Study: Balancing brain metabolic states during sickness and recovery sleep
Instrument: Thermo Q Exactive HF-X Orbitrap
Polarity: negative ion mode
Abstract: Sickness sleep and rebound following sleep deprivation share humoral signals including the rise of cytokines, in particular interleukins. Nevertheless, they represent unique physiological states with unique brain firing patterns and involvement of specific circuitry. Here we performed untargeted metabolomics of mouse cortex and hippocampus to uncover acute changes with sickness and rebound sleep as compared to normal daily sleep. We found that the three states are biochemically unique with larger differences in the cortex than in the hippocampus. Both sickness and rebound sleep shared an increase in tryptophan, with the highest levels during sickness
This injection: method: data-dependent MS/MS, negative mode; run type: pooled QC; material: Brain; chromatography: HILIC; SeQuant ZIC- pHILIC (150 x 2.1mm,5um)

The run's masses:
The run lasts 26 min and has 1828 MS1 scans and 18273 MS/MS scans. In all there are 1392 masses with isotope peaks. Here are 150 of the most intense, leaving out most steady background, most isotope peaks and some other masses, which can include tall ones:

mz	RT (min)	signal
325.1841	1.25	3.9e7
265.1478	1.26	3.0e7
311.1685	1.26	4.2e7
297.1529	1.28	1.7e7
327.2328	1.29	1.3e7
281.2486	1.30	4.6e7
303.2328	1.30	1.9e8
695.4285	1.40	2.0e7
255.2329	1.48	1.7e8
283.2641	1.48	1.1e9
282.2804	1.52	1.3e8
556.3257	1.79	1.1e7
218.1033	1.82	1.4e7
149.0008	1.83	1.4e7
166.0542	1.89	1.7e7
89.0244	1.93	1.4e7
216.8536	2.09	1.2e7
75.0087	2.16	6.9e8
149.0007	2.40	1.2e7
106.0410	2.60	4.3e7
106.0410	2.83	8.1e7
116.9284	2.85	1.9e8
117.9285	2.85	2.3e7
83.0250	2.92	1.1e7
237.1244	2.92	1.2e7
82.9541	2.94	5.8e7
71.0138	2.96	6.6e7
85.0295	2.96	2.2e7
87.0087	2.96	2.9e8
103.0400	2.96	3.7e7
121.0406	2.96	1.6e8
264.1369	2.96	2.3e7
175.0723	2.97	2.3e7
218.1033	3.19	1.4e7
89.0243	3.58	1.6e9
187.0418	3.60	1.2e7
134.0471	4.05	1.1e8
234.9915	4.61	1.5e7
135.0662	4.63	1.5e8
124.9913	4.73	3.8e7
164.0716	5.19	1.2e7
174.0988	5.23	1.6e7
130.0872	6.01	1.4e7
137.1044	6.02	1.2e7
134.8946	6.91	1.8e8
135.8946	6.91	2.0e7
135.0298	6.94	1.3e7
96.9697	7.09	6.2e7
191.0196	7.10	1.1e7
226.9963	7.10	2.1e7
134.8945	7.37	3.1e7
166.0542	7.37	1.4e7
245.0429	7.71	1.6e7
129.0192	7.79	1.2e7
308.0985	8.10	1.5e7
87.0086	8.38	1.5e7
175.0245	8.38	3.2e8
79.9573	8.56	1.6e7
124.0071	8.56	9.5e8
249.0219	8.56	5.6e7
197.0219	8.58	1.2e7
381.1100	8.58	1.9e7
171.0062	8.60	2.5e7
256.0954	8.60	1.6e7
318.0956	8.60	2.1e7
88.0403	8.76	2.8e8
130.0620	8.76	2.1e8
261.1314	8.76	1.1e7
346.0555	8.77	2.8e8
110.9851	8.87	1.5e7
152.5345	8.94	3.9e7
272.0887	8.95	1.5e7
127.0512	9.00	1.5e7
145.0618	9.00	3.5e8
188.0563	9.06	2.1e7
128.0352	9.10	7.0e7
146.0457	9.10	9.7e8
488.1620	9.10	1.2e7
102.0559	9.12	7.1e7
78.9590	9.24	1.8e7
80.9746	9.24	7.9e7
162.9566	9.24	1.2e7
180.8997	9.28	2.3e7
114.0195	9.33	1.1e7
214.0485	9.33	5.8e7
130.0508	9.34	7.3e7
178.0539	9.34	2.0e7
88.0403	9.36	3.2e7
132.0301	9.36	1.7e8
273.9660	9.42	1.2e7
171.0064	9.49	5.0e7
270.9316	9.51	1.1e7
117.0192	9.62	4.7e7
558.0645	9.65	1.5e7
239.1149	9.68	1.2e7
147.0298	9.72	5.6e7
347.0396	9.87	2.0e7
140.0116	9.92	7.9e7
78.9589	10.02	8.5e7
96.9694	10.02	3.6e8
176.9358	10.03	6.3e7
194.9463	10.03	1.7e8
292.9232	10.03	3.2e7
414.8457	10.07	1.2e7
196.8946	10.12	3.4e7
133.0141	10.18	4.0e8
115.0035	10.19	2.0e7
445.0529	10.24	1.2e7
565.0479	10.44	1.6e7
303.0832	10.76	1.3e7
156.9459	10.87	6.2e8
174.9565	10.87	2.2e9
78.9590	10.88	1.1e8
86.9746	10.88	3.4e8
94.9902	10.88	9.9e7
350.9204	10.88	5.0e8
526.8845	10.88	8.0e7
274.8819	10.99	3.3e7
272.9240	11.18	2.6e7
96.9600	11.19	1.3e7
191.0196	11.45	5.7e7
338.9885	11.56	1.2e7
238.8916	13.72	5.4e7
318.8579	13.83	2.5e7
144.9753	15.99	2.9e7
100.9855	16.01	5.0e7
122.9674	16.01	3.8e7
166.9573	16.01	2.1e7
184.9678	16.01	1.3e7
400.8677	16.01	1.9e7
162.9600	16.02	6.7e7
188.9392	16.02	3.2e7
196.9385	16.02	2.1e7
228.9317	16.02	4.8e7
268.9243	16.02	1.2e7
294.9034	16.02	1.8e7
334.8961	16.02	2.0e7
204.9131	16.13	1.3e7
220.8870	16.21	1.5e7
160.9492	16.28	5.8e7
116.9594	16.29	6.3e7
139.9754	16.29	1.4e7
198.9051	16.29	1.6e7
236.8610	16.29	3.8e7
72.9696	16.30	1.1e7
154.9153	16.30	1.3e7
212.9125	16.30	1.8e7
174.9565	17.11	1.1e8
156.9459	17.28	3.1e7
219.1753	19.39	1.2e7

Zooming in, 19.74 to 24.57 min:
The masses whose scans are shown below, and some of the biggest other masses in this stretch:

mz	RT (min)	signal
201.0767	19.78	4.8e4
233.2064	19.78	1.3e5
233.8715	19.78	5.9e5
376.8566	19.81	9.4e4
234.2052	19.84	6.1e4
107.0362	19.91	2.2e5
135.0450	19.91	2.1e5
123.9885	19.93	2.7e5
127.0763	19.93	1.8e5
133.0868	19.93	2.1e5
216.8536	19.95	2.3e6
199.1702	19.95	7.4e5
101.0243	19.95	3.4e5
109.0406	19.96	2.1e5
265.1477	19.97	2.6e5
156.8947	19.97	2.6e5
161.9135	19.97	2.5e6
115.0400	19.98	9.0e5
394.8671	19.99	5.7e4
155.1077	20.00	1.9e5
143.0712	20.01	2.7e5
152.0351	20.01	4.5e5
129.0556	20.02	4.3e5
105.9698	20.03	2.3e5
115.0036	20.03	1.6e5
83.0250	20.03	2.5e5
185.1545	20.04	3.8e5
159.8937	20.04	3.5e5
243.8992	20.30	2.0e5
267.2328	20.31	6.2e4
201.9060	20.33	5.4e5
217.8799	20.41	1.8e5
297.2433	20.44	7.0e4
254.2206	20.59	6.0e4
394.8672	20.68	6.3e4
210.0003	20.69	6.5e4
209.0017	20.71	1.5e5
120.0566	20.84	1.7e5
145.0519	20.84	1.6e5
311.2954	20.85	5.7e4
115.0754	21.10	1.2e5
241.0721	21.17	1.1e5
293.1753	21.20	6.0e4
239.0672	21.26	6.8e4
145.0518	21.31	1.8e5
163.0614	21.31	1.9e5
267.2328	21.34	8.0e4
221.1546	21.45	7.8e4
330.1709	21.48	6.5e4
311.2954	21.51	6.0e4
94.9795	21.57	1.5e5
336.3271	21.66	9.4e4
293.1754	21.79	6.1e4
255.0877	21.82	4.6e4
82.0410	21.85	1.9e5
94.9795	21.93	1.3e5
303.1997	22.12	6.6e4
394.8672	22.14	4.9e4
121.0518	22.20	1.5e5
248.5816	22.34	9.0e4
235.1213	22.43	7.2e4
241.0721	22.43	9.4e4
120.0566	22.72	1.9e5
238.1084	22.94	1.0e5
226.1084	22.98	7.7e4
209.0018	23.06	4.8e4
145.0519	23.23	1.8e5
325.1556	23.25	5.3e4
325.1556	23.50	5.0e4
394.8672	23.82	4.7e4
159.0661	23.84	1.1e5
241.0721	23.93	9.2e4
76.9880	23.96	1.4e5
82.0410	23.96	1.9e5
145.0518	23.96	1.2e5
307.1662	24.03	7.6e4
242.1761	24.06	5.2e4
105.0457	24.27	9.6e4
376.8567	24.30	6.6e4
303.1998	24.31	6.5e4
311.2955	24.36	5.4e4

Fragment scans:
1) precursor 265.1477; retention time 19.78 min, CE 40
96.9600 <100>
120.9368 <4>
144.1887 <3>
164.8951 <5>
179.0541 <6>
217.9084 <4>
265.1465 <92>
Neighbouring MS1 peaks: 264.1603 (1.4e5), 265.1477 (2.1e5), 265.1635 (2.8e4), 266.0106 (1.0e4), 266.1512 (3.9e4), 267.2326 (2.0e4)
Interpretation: Tentatively Dodecyl sulfate, CCCCCCCCCCCCOS(=O)(=O)O or a related isomer (C12H26O4S, [M-H]-).
Annotated peaks: m/z 96.9600 HO4S- | m/z 265.1465 C12H25O4S- precursor

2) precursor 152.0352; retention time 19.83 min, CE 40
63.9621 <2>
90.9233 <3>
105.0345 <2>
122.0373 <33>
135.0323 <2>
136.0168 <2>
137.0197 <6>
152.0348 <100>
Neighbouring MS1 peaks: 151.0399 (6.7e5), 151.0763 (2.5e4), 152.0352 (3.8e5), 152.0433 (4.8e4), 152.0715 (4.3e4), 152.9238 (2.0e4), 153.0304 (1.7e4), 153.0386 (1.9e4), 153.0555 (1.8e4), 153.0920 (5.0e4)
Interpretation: Likely formula C7H7NO3 ([M-H]-, ion C7H6NO3-).

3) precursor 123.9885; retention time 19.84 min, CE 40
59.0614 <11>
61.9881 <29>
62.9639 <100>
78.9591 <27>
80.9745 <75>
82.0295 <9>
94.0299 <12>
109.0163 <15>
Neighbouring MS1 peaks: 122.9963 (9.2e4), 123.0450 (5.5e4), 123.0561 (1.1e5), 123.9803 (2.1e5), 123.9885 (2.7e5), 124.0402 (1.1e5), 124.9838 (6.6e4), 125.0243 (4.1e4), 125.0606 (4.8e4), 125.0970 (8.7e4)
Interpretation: Likely inorganic or metal-containing ion. The spectrum may be mixed.

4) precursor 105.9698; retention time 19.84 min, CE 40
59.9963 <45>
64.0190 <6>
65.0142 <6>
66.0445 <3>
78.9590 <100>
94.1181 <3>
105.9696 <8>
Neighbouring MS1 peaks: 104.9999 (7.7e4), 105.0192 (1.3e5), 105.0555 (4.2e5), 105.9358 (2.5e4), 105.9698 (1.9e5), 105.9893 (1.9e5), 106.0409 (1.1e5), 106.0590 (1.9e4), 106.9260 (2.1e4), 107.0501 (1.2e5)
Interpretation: Composition CHNO3P-; not identified further. Another ion of the same compound would help confirm this.
Annotated peaks: m/z 78.9590 O3P- | m/z 105.9696 CHNO3P- precursor

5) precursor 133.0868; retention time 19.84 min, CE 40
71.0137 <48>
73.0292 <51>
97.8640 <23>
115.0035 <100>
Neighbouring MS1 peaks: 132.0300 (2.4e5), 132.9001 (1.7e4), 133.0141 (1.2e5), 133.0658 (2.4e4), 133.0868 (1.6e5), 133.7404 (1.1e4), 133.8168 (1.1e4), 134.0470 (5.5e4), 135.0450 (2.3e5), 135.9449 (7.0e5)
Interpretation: Composition C6H13O3-; not identified further. The spectrum may be mixed.

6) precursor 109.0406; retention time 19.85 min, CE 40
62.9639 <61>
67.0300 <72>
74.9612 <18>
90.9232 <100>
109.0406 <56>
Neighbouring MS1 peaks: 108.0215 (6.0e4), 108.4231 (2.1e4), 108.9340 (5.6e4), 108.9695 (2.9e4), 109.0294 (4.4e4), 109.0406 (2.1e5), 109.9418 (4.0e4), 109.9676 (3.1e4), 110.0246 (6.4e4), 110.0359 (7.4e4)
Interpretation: Ion formula probably C5H5N2O-.

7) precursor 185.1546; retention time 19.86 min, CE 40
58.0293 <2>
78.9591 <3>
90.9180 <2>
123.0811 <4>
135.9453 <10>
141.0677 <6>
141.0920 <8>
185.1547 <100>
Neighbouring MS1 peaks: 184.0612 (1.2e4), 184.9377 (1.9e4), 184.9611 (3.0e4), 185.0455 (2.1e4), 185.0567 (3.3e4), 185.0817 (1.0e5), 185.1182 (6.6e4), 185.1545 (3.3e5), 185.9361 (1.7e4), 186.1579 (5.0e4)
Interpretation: Composition C11H21O2-; not identified further. This scan alone may not settle the call.

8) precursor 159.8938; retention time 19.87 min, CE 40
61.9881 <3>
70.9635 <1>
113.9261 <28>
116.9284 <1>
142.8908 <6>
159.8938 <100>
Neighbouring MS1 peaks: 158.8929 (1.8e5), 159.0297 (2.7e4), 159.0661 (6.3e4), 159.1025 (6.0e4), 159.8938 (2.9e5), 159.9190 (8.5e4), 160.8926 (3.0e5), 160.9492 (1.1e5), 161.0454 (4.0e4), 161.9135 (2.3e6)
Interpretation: Likely inorganic or metal-containing ion.

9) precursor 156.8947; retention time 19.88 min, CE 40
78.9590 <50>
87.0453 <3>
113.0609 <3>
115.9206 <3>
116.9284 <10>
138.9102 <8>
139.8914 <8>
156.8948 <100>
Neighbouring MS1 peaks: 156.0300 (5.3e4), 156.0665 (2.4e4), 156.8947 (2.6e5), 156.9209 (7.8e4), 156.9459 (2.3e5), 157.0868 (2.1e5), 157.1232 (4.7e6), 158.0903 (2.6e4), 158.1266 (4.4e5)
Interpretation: Likely inorganic or metal-containing ion. The spectrum may be mixed.

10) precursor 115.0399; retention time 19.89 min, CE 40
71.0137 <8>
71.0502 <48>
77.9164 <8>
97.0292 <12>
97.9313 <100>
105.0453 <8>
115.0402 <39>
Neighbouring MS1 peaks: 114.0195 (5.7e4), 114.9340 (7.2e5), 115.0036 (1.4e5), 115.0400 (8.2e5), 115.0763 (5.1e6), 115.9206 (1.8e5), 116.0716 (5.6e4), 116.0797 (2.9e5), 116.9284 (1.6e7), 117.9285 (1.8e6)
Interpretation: Likely formula C5H8O3 ([M-H]-, ion C5H7O3-). The spectrum may be mixed.

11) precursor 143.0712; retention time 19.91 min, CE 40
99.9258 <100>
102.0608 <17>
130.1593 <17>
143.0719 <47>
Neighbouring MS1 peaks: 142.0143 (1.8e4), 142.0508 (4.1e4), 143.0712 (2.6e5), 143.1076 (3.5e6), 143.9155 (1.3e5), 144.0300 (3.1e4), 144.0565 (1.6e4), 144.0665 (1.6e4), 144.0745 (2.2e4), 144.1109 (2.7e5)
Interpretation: Composition C7H11O3-; not identified further. The spectrum may be mixed.

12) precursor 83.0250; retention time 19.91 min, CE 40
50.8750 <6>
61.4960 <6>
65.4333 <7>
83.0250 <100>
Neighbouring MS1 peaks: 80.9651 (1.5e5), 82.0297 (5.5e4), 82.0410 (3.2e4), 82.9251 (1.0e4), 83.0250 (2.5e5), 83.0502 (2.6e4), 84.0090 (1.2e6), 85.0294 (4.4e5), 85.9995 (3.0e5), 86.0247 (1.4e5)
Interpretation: Composition C3H3N2O-; not identified further. This scan alone may not settle the call.

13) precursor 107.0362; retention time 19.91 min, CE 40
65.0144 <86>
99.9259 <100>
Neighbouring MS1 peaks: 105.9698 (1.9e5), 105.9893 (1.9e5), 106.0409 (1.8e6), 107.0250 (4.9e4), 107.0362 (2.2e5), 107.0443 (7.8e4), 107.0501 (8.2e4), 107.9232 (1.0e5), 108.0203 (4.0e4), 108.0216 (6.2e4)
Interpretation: Likely formula C4H4N4 ([M-H]-, ion C4H3N4-). The spectrum may be mixed.

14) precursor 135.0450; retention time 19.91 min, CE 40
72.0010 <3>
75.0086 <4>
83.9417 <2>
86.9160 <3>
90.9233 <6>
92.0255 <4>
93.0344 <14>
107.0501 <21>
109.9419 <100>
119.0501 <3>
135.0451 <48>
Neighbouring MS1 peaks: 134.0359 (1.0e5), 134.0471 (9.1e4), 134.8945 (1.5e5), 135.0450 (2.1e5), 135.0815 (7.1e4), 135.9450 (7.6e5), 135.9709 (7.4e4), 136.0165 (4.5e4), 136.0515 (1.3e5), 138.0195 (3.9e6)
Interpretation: Likely formula C8H8O2 ([M-H]-, ion C8H7O2-). The spectrum may be mixed.

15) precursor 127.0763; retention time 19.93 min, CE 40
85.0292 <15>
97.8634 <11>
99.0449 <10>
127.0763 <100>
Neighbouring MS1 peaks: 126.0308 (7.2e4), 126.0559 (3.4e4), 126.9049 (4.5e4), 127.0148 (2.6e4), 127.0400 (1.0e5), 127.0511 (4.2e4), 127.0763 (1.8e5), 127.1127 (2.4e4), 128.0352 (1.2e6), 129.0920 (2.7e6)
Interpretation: Likely formula C7H12O2 ([M-H]-, ion C7H11O2-). The spectrum may be mixed.
Candidates for C7H12O2 [M-H]-, with the chance of each: 26% 1,2-dimethylcyclobutane-1-carboxylic acid, CC1CCC1(C)C(=O)O | 4% 2,4-dimethylcyclobutane-1-carboxylic acid, CC1CC(C)C1C(=O)O | 4% 2,2-dimethyl-4-pentenoic acid, C=CCC(C)(C)C(=O)O | 66% other
Annotated peaks: m/z 85.0292 C4H5O2- | m/z 99.0449 C5H7O2- | m/z 127.0763 C7H11O2- precursor

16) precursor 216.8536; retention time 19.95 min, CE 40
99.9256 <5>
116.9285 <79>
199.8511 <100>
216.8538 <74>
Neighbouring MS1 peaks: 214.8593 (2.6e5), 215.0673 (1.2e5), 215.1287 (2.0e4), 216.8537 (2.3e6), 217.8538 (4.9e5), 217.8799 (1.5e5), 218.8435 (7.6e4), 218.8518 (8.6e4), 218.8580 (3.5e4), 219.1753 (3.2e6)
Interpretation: Likely inorganic or metal-containing ion.

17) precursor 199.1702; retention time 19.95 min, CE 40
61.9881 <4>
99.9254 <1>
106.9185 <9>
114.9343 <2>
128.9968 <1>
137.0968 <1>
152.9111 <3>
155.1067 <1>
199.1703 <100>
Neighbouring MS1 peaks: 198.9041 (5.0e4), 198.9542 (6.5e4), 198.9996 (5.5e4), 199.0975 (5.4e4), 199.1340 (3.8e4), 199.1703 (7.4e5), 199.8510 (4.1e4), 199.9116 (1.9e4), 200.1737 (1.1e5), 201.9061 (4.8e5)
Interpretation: Composition C12H23O2-; not identified further.

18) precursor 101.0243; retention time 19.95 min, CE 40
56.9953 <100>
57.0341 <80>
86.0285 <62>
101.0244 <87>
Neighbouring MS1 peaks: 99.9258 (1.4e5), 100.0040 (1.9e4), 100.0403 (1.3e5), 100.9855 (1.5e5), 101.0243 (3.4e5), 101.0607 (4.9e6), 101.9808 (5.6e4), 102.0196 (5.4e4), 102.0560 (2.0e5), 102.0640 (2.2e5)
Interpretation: Composition C4H5O3-; not identified further. The spectrum may be mixed.

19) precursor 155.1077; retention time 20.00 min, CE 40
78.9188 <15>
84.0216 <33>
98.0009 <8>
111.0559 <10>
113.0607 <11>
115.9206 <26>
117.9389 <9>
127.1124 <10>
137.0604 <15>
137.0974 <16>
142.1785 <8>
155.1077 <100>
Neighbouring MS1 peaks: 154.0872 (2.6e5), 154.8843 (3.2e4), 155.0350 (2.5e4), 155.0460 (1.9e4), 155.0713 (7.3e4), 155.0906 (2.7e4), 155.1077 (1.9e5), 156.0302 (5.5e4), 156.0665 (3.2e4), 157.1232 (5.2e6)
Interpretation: Composition C9H15O2-; not identified further.

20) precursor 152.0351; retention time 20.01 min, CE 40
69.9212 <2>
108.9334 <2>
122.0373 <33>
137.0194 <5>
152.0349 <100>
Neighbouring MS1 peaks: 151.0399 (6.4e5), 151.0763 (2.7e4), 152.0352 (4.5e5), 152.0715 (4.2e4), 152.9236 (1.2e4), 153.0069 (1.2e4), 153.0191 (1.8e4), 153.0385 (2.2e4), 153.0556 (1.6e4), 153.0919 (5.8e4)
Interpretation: Likely formula C7H7NO3 ([M-H]-, ion C7H6NO3-).

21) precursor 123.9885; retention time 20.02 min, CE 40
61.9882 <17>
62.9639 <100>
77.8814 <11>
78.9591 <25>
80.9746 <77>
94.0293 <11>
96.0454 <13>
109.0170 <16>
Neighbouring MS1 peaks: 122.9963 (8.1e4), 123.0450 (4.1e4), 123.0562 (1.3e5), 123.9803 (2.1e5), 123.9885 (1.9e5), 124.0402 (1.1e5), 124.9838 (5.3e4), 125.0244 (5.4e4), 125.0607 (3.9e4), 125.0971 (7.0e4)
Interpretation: Likely inorganic or metal-containing ion. The spectrum may be mixed.

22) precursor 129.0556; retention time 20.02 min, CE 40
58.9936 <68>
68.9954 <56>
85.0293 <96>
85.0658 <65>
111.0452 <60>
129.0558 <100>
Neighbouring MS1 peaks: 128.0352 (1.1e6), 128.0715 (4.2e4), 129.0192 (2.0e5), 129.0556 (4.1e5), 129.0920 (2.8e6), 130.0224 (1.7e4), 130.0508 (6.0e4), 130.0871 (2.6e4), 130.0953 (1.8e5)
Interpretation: Ion formula probably C6H9O3-. The spectrum may be mixed.
Annotated peaks: m/z 85.0293 C4H5O2- | m/z 85.0658 C5H9O- | m/z 111.0452 C6H7O2- | m/z 129.0558 C6H9O3- precursor

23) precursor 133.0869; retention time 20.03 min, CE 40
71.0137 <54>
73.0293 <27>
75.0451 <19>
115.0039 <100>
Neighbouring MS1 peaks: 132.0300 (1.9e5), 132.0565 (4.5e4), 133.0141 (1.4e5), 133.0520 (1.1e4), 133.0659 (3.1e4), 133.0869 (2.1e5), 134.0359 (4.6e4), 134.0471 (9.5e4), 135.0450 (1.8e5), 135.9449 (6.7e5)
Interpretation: Composition C6H13O3-; not identified further.
Annotated peaks: m/z 71.0137 C3H3O2- | m/z 73.0293 C3H5O2- | m/z 75.0451 C3H7O2-

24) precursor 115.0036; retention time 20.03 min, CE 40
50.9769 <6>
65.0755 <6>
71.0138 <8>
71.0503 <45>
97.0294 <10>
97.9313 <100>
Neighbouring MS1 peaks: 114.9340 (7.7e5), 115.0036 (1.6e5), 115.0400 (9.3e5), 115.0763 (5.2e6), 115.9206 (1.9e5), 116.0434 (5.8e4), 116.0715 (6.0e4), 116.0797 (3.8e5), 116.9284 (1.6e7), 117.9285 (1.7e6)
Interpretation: Composition C4H3O4-; not identified further. The spectrum may be mixed.

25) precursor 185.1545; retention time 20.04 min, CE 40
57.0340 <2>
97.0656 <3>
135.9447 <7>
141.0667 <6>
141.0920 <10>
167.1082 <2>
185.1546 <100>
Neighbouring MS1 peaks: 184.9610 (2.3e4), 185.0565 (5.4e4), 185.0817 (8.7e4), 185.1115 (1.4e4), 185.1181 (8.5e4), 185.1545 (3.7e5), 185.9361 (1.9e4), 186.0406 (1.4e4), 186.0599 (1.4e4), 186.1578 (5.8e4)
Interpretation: Likely formula C11H22O2 ([M-H]-, ion C11H21O2-).

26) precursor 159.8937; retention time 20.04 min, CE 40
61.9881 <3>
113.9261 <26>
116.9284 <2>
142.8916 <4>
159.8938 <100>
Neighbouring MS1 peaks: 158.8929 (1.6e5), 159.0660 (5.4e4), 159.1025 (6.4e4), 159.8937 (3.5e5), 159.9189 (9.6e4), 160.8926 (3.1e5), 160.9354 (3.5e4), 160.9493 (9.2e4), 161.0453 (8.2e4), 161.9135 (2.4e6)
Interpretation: Likely inorganic or metal-containing ion.

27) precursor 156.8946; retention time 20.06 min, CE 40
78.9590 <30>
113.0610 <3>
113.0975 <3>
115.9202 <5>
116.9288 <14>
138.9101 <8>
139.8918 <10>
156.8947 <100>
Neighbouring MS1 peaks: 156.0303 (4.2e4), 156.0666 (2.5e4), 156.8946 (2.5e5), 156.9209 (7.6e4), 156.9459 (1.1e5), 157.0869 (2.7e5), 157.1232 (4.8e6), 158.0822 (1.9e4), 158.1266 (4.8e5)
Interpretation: Likely inorganic or metal-containing ion. The spectrum may be mixed.

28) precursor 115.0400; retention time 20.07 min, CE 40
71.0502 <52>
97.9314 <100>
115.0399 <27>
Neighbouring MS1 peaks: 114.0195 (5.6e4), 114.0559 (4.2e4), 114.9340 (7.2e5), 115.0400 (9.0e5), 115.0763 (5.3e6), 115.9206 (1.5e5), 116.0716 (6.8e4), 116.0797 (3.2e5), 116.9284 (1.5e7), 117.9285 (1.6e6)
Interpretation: Likely formula C5H8O3 ([M-H]-, ion C5H7O3-). The spectrum may be mixed.

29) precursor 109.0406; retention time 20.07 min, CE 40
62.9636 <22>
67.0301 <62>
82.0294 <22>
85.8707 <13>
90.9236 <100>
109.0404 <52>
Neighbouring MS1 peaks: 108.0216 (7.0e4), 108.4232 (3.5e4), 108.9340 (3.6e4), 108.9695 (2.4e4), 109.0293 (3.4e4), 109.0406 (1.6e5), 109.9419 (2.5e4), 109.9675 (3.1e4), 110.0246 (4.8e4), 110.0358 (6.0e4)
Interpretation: Likely formula C5H6N2O ([M-H]-, ion C5H5N2O-).

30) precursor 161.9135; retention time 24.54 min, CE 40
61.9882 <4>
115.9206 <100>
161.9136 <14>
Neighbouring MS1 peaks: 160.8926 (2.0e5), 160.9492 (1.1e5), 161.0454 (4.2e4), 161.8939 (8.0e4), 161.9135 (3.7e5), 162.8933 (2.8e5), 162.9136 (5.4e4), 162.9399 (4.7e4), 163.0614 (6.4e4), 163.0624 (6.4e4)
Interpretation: Likely inorganic or metal-containing ion.

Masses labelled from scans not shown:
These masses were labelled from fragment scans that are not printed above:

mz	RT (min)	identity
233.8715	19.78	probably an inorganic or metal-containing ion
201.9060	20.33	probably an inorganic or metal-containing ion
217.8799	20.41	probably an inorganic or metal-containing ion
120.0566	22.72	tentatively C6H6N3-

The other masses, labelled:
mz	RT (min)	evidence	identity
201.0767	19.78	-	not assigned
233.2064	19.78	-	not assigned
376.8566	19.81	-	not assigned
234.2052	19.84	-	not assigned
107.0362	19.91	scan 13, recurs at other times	probably C4H4N4 [M-H]- (the spectrum may be mixed) (perhaps background, or a peak's tail)
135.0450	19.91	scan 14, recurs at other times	probably C8H8O2 [M-H]- (the spectrum may be mixed) (perhaps background, or a peak's tail)
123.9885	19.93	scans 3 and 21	probably an inorganic or metal-containing ion
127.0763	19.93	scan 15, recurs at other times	probably C7H12O2 [M-H]- (the spectrum may be mixed) (perhaps background, or a peak's tail)
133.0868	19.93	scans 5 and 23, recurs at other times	probably C6H13O3- (the spectrum may be mixed) (perhaps background, or a peak's tail)
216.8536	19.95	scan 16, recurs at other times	probably an inorganic or metal-containing ion (perhaps background, or a peak's tail)
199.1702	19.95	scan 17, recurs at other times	probably C12H23O2- (perhaps background, or a peak's tail)
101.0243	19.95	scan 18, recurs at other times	probably C4H5O3- (the spectrum may be mixed) (perhaps background, or a peak's tail)
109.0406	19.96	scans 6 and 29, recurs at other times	probably C5H6N2O [M-H]- (perhaps background, or a peak's tail)
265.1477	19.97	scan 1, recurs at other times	tentatively Dodecyl sulfate or an isomer, C12H26O4S [M-H]-, usually a lab contaminant (perhaps background, or a peak's tail)
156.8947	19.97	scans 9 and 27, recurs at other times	probably an inorganic or metal-containing ion (perhaps background, or a peak's tail)
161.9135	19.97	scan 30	probably an inorganic or metal-containing ion
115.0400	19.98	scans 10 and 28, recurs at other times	probably C5H8O3 [M-H]- (the spectrum may be mixed) (perhaps background, or a peak's tail)
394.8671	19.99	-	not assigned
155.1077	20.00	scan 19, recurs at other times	probably C9H15O2- (perhaps background, or a peak's tail)
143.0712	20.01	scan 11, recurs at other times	probably C7H11O3- (the spectrum may be mixed) (perhaps background, or a peak's tail)
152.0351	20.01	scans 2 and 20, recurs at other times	probably C7H7NO3 [M-H]- (perhaps background, or a peak's tail)
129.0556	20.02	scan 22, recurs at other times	tentatively C6H9O3- (the spectrum may be mixed) (perhaps background, or a peak's tail)
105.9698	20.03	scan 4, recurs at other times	probably CHNO3P- (perhaps background, or a peak's tail)
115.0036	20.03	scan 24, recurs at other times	probably C4H3O4- (the spectrum may be mixed) (perhaps background, or a peak's tail)
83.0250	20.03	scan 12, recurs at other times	probably C3H3N2O- (perhaps background, or a peak's tail)
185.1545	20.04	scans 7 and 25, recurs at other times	probably C11H22O2 [M-H]- (perhaps background, or a peak's tail)
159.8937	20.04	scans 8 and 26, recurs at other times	probably an inorganic or metal-containing ion (perhaps background, or a peak's tail)
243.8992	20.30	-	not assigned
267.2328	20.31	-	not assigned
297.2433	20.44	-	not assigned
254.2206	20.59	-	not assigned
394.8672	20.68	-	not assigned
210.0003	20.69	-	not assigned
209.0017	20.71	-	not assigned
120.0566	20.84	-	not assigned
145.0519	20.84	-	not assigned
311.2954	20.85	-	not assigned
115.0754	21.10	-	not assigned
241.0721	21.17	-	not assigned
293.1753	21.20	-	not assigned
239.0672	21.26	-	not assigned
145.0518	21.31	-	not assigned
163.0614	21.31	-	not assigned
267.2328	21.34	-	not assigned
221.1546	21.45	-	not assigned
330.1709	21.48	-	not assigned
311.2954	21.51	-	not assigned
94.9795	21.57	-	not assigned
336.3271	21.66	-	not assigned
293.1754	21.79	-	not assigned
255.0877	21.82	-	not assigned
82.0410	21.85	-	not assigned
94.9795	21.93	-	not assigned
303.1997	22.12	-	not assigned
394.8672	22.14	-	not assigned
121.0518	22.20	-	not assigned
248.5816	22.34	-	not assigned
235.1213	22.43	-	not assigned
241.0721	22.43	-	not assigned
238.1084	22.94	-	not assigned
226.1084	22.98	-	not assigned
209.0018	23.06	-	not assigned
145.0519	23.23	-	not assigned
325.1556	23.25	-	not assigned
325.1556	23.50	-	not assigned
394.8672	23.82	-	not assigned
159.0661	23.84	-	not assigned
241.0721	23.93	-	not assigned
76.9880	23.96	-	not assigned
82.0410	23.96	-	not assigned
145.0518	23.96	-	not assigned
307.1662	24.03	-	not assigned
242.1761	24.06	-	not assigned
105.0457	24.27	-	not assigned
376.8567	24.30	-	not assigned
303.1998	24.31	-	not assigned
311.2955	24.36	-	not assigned